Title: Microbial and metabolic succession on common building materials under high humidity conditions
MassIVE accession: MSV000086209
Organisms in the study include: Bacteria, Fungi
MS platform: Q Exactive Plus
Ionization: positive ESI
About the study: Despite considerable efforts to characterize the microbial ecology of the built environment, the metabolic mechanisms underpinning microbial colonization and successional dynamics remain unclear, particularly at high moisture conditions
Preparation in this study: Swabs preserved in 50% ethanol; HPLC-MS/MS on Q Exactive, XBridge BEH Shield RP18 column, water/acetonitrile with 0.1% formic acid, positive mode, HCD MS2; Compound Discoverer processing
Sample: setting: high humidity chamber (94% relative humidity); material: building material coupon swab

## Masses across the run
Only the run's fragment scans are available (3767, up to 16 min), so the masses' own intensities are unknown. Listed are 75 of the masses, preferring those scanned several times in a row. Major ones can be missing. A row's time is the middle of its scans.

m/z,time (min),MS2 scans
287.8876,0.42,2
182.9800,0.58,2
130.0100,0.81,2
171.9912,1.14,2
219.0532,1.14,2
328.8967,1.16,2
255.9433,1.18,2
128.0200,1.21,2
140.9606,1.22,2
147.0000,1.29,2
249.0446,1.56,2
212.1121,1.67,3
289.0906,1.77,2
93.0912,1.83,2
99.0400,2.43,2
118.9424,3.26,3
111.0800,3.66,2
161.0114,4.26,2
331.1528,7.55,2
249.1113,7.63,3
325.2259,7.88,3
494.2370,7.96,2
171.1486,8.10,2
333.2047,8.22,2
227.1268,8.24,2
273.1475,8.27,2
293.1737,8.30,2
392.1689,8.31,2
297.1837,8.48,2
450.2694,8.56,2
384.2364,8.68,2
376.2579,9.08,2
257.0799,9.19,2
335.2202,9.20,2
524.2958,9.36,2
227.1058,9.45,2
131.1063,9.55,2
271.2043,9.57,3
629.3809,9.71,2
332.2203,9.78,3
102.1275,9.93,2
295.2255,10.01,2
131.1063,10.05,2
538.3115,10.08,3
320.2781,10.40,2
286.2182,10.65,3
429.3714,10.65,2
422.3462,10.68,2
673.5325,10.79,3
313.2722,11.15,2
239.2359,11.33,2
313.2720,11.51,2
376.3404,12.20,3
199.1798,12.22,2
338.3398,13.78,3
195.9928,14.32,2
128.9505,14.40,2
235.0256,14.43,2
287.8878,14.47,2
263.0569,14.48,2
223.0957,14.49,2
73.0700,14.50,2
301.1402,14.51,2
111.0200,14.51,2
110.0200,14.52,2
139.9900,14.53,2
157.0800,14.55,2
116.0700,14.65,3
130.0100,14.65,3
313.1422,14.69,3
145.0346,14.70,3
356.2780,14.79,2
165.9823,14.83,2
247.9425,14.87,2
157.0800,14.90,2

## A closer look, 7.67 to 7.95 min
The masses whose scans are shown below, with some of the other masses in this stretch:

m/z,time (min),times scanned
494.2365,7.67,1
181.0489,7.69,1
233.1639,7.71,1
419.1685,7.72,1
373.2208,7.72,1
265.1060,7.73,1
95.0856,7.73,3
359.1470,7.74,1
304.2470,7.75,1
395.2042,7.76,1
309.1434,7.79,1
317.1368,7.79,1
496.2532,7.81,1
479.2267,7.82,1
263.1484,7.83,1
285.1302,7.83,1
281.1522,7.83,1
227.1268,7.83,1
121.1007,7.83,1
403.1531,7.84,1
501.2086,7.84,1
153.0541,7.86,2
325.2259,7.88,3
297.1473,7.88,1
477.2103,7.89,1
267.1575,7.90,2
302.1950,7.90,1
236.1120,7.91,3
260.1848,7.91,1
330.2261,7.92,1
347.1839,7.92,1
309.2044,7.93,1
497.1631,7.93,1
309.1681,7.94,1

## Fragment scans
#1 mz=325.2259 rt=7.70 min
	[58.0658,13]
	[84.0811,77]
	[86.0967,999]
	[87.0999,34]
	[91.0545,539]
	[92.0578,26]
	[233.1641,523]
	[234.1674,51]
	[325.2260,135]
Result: Level 2: Denatonium | C21H29N2O | [M]+ | CC[N+](CC)(CC(=O)Nc1c(C)cccc1C)Cc1ccccc1. Belongs to Organic acids and derivatives / Carboxylic acids and derivatives.
Annotated peaks:
58.0658 = C3H8N+
84.0811 = C5H10N+
86.0967 = C5H12N+
91.0545 = C7H7+ benzyl/tropylium
233.1641 = C14H21N2O+
325.2260 = C21H29N2O+ precursor

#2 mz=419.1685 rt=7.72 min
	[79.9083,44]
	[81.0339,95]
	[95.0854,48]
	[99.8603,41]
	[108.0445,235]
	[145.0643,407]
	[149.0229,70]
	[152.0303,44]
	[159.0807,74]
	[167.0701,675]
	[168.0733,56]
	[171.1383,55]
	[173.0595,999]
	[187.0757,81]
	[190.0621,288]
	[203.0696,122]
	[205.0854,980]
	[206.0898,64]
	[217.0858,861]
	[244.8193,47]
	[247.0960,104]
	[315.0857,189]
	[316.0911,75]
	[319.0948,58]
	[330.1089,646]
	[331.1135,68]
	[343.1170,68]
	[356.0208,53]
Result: Formula C22H26O8, ion [M+H]+. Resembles syringaresinol (COc1cc(C2OCC3C(c4cc(OC)c(O)c(OC)c4)OCC23)cc(OC)c1O) but not peak for peak; possibly an isomer. Class: Lignans, neolignans and related compounds / Furanoid lignans.
Annotated peaks:
145.0643 = C10H9O+
159.0807 = C11H11O+
167.0701 = C9H11O3+
173.0595 = C11H9O2+
187.0757 = C12H11O2+
190.0621 = C11H10O3+•
203.0696 = C12H11O3+
205.0854 = C12H13O3+
217.0858 = C13H13O3+
315.0857 = C17H15O6+
319.0948 = C20H15O4+
330.1089 = C18H18O6+•

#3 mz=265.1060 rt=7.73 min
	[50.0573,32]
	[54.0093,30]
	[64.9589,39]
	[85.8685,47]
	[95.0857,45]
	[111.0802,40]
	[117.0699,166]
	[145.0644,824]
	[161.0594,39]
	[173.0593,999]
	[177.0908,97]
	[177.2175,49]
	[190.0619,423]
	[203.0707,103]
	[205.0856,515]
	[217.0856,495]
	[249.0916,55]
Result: The ion is C14H17O5+. Estimated probability 1.00.
Annotated peaks:
95.0857 = C7H11+
111.0802 = C7H11O+
117.0699 = C9H9+
145.0644 = C10H9O+
173.0593 = C11H9O2+
177.0908 = C11H13O2+
190.0619 = C11H10O3+•
203.0707 = C12H11O3+
205.0856 = C12H13O3+
217.0856 = C13H13O3+

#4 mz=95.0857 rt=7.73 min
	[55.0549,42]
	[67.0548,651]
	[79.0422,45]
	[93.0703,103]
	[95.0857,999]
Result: The ion is C7H11+. Estimated probability 0.99.
Annotated peaks:
55.0549 = C4H7+
67.0548 = C5H7+
95.0857 = C7H11+ precursor

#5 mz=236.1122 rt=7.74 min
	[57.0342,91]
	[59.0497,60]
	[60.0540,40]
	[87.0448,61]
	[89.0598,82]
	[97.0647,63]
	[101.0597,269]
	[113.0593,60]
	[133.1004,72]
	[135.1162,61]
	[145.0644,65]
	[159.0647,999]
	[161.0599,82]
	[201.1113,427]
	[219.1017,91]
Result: C9H18NO6+; most likely C9H14O6 as [M+NH4]+. No structure assigned. Estimated probability 0.96.
Structure candidates for C9H14O6 [M+NH4]+, most likely first:
1,1-diacetyloxypropan-2-yl acetate, CC(=O)OC(C)C(OC(C)=O)OC(C)=O 36%
triacetin, CC(=O)OCC(COC(C)=O)OC(C)=O 20%
3,3-diacetyloxypropyl acetate, CC(=O)OCCC(OC(C)=O)OC(C)=O 4%
[1-acetyloxy-3-(2-oxoethoxy)propyl] acetate, CC(=O)OC(CCOCC=O)OC(C)=O 3%
none of these 37%
Annotated peaks:
57.0342 = C3H5O+
59.0497 = C3H7O+
87.0448 = C4H7O2+
89.0598 = C4H9O2+
97.0647 = C6H9O+
101.0597 = C5H9O2+
113.0593 = C6H9O2+
159.0647 = C7H11O4+

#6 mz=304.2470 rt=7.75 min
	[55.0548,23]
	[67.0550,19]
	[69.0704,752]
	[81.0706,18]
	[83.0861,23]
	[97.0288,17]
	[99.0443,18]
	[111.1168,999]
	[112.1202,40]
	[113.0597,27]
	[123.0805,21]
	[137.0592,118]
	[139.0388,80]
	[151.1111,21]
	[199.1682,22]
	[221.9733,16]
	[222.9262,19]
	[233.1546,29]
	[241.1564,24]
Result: The ion is C16H34NO4+. Estimated probability 1.00. Class: Carboxylic acids and derivatives.
Annotated peaks:
69.0704 = C5H9+
111.1168 = C8H15+
137.0592 = C8H9O2+

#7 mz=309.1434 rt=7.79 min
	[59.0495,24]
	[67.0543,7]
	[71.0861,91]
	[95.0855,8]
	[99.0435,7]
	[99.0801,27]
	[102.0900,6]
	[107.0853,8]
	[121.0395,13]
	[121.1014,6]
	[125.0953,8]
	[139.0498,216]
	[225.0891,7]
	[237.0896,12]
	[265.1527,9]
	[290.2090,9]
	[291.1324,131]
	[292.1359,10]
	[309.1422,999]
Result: C15H21N2O5+; most likely C15H20N2O5 as [M+H]+. No structure assigned. Estimated probability 0.93.
Annotated peaks:
59.0495 = C3H7O+
71.0861 = C5H11+
99.0801 = C6H11O+
121.0395 = C6H5N2O+
139.0498 = C6H7N2O2+
265.1527 = C14H21N2O3+
291.1324 = C15H19N2O4+
309.1422 = C15H21N2O5+ precursor

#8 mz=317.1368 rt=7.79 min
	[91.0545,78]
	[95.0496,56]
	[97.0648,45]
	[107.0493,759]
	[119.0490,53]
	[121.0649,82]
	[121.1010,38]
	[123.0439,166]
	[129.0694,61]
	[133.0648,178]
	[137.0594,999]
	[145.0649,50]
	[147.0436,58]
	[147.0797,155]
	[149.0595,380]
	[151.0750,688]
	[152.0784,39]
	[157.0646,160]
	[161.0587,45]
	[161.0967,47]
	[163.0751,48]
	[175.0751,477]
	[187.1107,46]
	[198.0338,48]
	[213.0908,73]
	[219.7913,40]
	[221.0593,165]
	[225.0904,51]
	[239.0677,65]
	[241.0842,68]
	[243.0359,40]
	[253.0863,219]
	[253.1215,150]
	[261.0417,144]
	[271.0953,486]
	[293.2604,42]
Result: C18H21O5+; most likely C18H20O5 as [M+H]+. No structure assigned. Estimated probability 0.96.
Annotated peaks:
91.0545 = C7H7+
95.0496 = C6H7O+
97.0648 = C6H9O+
107.0493 = C7H7O+
119.0490 = C8H7O+
121.0649 = C8H9O+
123.0439 = C7H7O2+
129.0694 = C10H9+
133.0648 = C9H9O+
137.0594 = C8H9O2+
145.0649 = C10H9O+
147.0436 = C9H7O2+
147.0797 = C10H11O+
149.0595 = C9H9O2+
151.0750 = C9H11O2+
157.0646 = C11H9O+
161.0587 = C10H9O2+
161.0967 = C11H13O+
163.0751 = C10H11O2+
175.0751 = C11H11O2+
187.1107 = C13H15O+
213.0908 = C14H13O2+
221.0593 = C15H9O2+
225.0904 = C15H13O2+
241.0842 = C15H13O3+
253.0863 = C16H13O3+
253.1215 = C17H17O2+
271.0953 = C16H15O4+

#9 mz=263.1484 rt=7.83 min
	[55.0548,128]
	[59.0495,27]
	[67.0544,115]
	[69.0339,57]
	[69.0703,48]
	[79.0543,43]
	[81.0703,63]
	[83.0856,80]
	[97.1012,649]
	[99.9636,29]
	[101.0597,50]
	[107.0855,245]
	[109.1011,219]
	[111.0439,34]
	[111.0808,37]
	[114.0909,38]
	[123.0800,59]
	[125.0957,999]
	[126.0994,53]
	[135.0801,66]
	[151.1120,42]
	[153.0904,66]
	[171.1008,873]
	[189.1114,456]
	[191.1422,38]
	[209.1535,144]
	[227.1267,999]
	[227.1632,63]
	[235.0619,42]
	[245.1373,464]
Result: [M+H]+ of C12H22O6. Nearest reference: MG 9:1;O2; the fit is partial. Belongs to monoacylglycerol.
Annotated peaks:
55.0548 = C4H7+
67.0544 = C5H7+
69.0339 = C4H5O+
69.0703 = C5H9+
79.0543 = C6H7+
81.0703 = C6H9+
83.0856 = C6H11+
97.1012 = C7H13+
107.0855 = C8H11+
109.1011 = C8H13+
111.0808 = C7H11O+
125.0957 = C8H13O+
135.0801 = C9H11O+
153.0904 = C9H13O2+
171.1008 = C9H15O3+
189.1114 = C9H17O4+
227.1267 = C12H19O4+
245.1373 = C12H21O5+

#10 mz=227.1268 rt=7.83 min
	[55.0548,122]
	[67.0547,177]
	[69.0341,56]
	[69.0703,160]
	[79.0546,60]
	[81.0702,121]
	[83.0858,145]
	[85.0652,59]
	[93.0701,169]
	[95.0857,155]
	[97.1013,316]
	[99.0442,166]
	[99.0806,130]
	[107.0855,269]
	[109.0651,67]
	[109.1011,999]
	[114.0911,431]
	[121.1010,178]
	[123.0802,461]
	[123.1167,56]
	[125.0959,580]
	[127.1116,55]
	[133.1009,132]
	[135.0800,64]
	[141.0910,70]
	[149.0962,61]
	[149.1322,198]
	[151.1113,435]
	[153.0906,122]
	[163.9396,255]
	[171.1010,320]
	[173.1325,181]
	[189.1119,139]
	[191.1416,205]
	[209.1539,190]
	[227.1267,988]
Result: Appears at about the same time as scan 9, and the two masses fit one molecule, C12H22O6, as [M+H]+ there and [M+H-2H2O]+ here. So this ion is probably C12H19O4+.
Structure candidates for C12H18O4 [M+H]+, most likely first:
C#CCOC(=O)CCCCCCCC(=O)O (in silico) 9%
[(2E,6E)-8-acetyloxyocta-2,6-dienyl] acetate, CC(=O)OCC=CCCC=CCOC(C)=O 5%
none of these 86%
Annotated peaks:
55.0548 = C4H7+
67.0547 = C5H7+
69.0341 = C4H5O+
69.0703 = C5H9+
79.0546 = C6H7+
81.0702 = C6H9+
83.0858 = C6H11+
85.0652 = C5H9O+
93.0701 = C7H9+
95.0857 = C7H11+
97.1013 = C7H13+
99.0442 = C5H7O2+
99.0806 = C6H11O+
107.0855 = C8H11+
109.0651 = C7H9O+
109.1011 = C8H13+
121.1010 = C9H13+
123.0802 = C8H11O+
123.1167 = C9H15+
125.0959 = C8H13O+
127.1116 = C8H15O+
133.1009 = C10H13+
135.0800 = C9H11O+
141.0910 = C8H13O2+
149.0962 = C10H13O+
149.1322 = C11H17+
151.1113 = C10H15O+
153.0906 = C9H13O2+
171.1010 = C9H15O3+
189.1119 = C9H17O4+
227.1267 = C12H19O4+ precursor

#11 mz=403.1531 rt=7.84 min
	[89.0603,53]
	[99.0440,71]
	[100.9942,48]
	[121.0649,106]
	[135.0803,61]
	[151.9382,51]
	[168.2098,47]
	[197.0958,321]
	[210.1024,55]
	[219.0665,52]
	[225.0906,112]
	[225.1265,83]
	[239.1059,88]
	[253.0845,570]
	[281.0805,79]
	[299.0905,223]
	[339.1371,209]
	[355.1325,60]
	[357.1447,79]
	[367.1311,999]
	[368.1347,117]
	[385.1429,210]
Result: Best ion formula, uncertain: C25H23O5+. Estimated probability 0.81.
Annotated peaks:
99.0440 = C5H7O2+
121.0649 = C8H9O+
135.0803 = C9H11O+
197.0958 = C14H13O+
225.0906 = C15H13O2+
225.1265 = C16H17O+
239.1059 = C16H15O2+
253.0845 = C16H13O3+
281.0805 = C17H13O4+
299.0905 = C17H15O5+
339.1371 = C24H19O2+
355.1325 = C24H19O3+
367.1311 = C25H19O3+
385.1429 = C25H21O4+

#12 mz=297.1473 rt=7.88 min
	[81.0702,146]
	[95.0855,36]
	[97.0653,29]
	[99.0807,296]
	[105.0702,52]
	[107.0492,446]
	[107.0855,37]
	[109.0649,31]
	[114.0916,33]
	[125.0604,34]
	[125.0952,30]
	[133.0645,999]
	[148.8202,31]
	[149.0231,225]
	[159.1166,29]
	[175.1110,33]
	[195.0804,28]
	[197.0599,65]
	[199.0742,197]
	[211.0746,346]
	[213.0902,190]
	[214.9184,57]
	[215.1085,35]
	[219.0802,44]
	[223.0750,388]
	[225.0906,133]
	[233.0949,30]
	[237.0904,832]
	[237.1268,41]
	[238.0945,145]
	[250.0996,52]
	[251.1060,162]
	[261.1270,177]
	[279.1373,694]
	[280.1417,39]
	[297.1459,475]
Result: The ion is C19H21O3+. Estimated probability 0.98.
Annotated peaks:
81.0702 = C6H9+
99.0807 = C6H11O+
105.0702 = C8H9+
107.0492 = C7H7O+
133.0645 = C9H9O+
149.0231 = C8H5O3+
197.0599 = C13H9O2+
199.0742 = C13H11O2+
211.0746 = C14H11O2+
213.0902 = C14H13O2+
219.0802 = C16H11O+
223.0750 = C15H11O2+
225.0906 = C15H13O2+
237.0904 = C16H13O2+
237.1268 = C17H17O+
251.1060 = C17H15O2+
261.1270 = C19H17O+
279.1373 = C19H19O2+
297.1459 = C19H21O3+ precursor

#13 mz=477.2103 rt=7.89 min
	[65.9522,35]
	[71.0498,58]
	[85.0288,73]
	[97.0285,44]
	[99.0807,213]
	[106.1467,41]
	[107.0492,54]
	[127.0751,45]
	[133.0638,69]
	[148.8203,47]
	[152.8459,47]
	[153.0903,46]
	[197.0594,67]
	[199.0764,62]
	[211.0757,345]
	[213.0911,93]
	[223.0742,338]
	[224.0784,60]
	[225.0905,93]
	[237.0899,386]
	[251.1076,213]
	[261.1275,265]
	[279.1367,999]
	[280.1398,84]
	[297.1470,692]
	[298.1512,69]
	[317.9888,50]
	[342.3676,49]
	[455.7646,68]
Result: C25H33O9+; most likely C25H32O9 as [M+H]+. No structure assigned. Estimated probability 0.98.
Annotated peaks:
71.0498 = C4H7O+
85.0288 = C4H5O2+
97.0285 = C5H5O2+
99.0807 = C6H11O+
107.0492 = C7H7O+
127.0751 = C7H11O2+
133.0638 = C9H9O+
153.0903 = C9H13O2+
197.0594 = C13H9O2+
211.0757 = C14H11O2+
213.0911 = C14H13O2+
223.0742 = C15H11O2+
225.0905 = C15H13O2+
237.0899 = C16H13O2+
251.1076 = C17H15O2+
261.1275 = C19H17O+
279.1367 = C19H19O2+
297.1470 = C19H21O3+

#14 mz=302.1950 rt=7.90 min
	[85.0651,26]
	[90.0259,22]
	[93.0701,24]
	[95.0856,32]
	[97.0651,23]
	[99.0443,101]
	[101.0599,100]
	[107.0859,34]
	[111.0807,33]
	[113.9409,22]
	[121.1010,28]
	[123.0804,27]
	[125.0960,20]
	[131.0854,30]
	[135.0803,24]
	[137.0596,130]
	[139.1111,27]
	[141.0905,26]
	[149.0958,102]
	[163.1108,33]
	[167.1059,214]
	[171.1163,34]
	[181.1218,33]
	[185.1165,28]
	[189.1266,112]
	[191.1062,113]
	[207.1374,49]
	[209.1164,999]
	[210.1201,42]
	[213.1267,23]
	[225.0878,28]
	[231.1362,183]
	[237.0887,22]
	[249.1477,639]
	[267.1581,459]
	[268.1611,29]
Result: C15H28NO5+; most likely C15H24O5 as [M+NH4]+. No structure assigned. Estimated probability 0.97.
Annotated peaks:
99.0443 = C5H7O2+
101.0599 = C5H9O2+
137.0596 = C8H9O2+
149.0958 = C10H13O+
167.1059 = C10H15O2+
189.1266 = C13H17O+
191.1062 = C12H15O2+
207.1374 = C13H19O2+
209.1164 = C12H17O3+
249.1477 = C15H21O3+
267.1581 = C15H23O4+

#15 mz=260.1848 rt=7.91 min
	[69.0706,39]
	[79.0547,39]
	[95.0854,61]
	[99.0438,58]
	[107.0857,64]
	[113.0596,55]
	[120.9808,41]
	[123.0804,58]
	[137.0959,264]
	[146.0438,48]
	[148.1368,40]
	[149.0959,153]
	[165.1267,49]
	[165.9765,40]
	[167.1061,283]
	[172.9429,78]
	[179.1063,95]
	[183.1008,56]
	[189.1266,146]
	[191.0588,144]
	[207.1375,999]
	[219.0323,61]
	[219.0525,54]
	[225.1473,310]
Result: C13H26NO4+; most likely C13H22O4 as [M+NH4]+. No structure assigned. Estimated probability 0.96.
Annotated peaks:
95.0854 = C7H11+
99.0438 = C5H7O2+
107.0857 = C8H11+
113.0596 = C6H9O2+
123.0804 = C8H11O+
137.0959 = C9H13O+
149.0959 = C10H13O+
165.1267 = C11H17O+
167.1061 = C10H15O2+
179.1063 = C11H15O2+
183.1008 = C10H15O3+
189.1266 = C13H17O+
207.1375 = C13H19O2+
225.1473 = C13H21O3+

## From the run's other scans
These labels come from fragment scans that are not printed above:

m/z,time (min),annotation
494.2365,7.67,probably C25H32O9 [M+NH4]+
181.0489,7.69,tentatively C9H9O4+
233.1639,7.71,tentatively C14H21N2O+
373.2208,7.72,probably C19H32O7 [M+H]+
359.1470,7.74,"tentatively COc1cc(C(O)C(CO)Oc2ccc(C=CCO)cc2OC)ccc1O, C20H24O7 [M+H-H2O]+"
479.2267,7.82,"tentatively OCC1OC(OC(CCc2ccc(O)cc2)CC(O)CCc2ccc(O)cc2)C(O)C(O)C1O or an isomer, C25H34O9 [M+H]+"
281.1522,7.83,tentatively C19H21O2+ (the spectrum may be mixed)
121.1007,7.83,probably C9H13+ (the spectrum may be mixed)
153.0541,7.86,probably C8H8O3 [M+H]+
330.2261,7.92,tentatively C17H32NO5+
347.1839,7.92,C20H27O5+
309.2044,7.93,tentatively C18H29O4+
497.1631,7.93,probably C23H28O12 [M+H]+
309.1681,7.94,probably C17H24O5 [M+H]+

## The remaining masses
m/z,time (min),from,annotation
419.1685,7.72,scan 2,"tentatively syringaresinol or an isomer, C22H26O8 [M+H]+"
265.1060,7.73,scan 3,C14H17O5+
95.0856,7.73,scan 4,C7H11+
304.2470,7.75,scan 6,C16H34NO4+
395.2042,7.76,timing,probably [M+Na]+ of the molecule that gives 373.2208 (C19H32O7)
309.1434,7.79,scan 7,probably C15H20N2O5 [M+H]+
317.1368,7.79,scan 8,probably C18H20O5 [M+H]+
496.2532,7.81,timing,probably [M+NH4]+ of the molecule that gives 479.2267 (C25H34O9)
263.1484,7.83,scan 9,"tentatively MG 9:1;O2 or an isomer, C12H22O6 [M+H]+"
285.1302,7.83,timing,probably [M+Na]+ of the molecule that gives 263.1484 (tentatively MG 9:1;O2 or an isomer)
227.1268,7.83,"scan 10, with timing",probably [M+H-2H2O]+ of the molecule that gives 263.1484 (tentatively MG 9:1;O2 or an isomer)
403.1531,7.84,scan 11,tentatively C25H23O5+
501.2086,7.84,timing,probably [M+Na]+ of the molecule that gives 479.2267 (C25H34O9)
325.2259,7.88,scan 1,"putatively Denatonium, C21H29N2O [M]+, usually a lab contaminant"
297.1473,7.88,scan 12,C19H21O3+
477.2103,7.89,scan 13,probably C25H32O9 [M+H]+
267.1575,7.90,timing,probably [M+H-H2O]+ of the molecule that gives 302.1950 (C15H24O5)
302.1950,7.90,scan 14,probably C15H24O5 [M+NH4]+
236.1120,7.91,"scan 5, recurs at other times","probably C9H14O6 [M+NH4]+ (perhaps background, or a peak's tail)"
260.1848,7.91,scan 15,probably C13H22O4 [M+NH4]+

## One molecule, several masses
- At 7.72 min, 2 masses probably come from one molecule, C19H32O7: 373.2208 [M+H]+ and 395.2042 [M+Na]+.
- At 7.82 min, 3 masses probably come from one molecule, tentatively OCC1OC(OC(CCc2ccc(O)cc2)CC(O)CCc2ccc(O)cc2)C(O)C(O)C1O or an isomer (C25H34O9): 479.2267 [M+H]+, 501.2086 [M+Na]+ and 496.2532 [M+NH4]+.
- At 7.83 min, 3 masses probably come from one molecule, tentatively MG 9:1;O2 or an isomer (C12H22O6): 263.1484 [M+H]+, 285.1302 [M+Na]+ and 227.1268 [M+H-2H2O]+.
- At 7.90 min, 2 masses probably come from one molecule, C15H24O5: 302.1950 [M+NH4]+ and 267.1575 [M+H-H2O]+.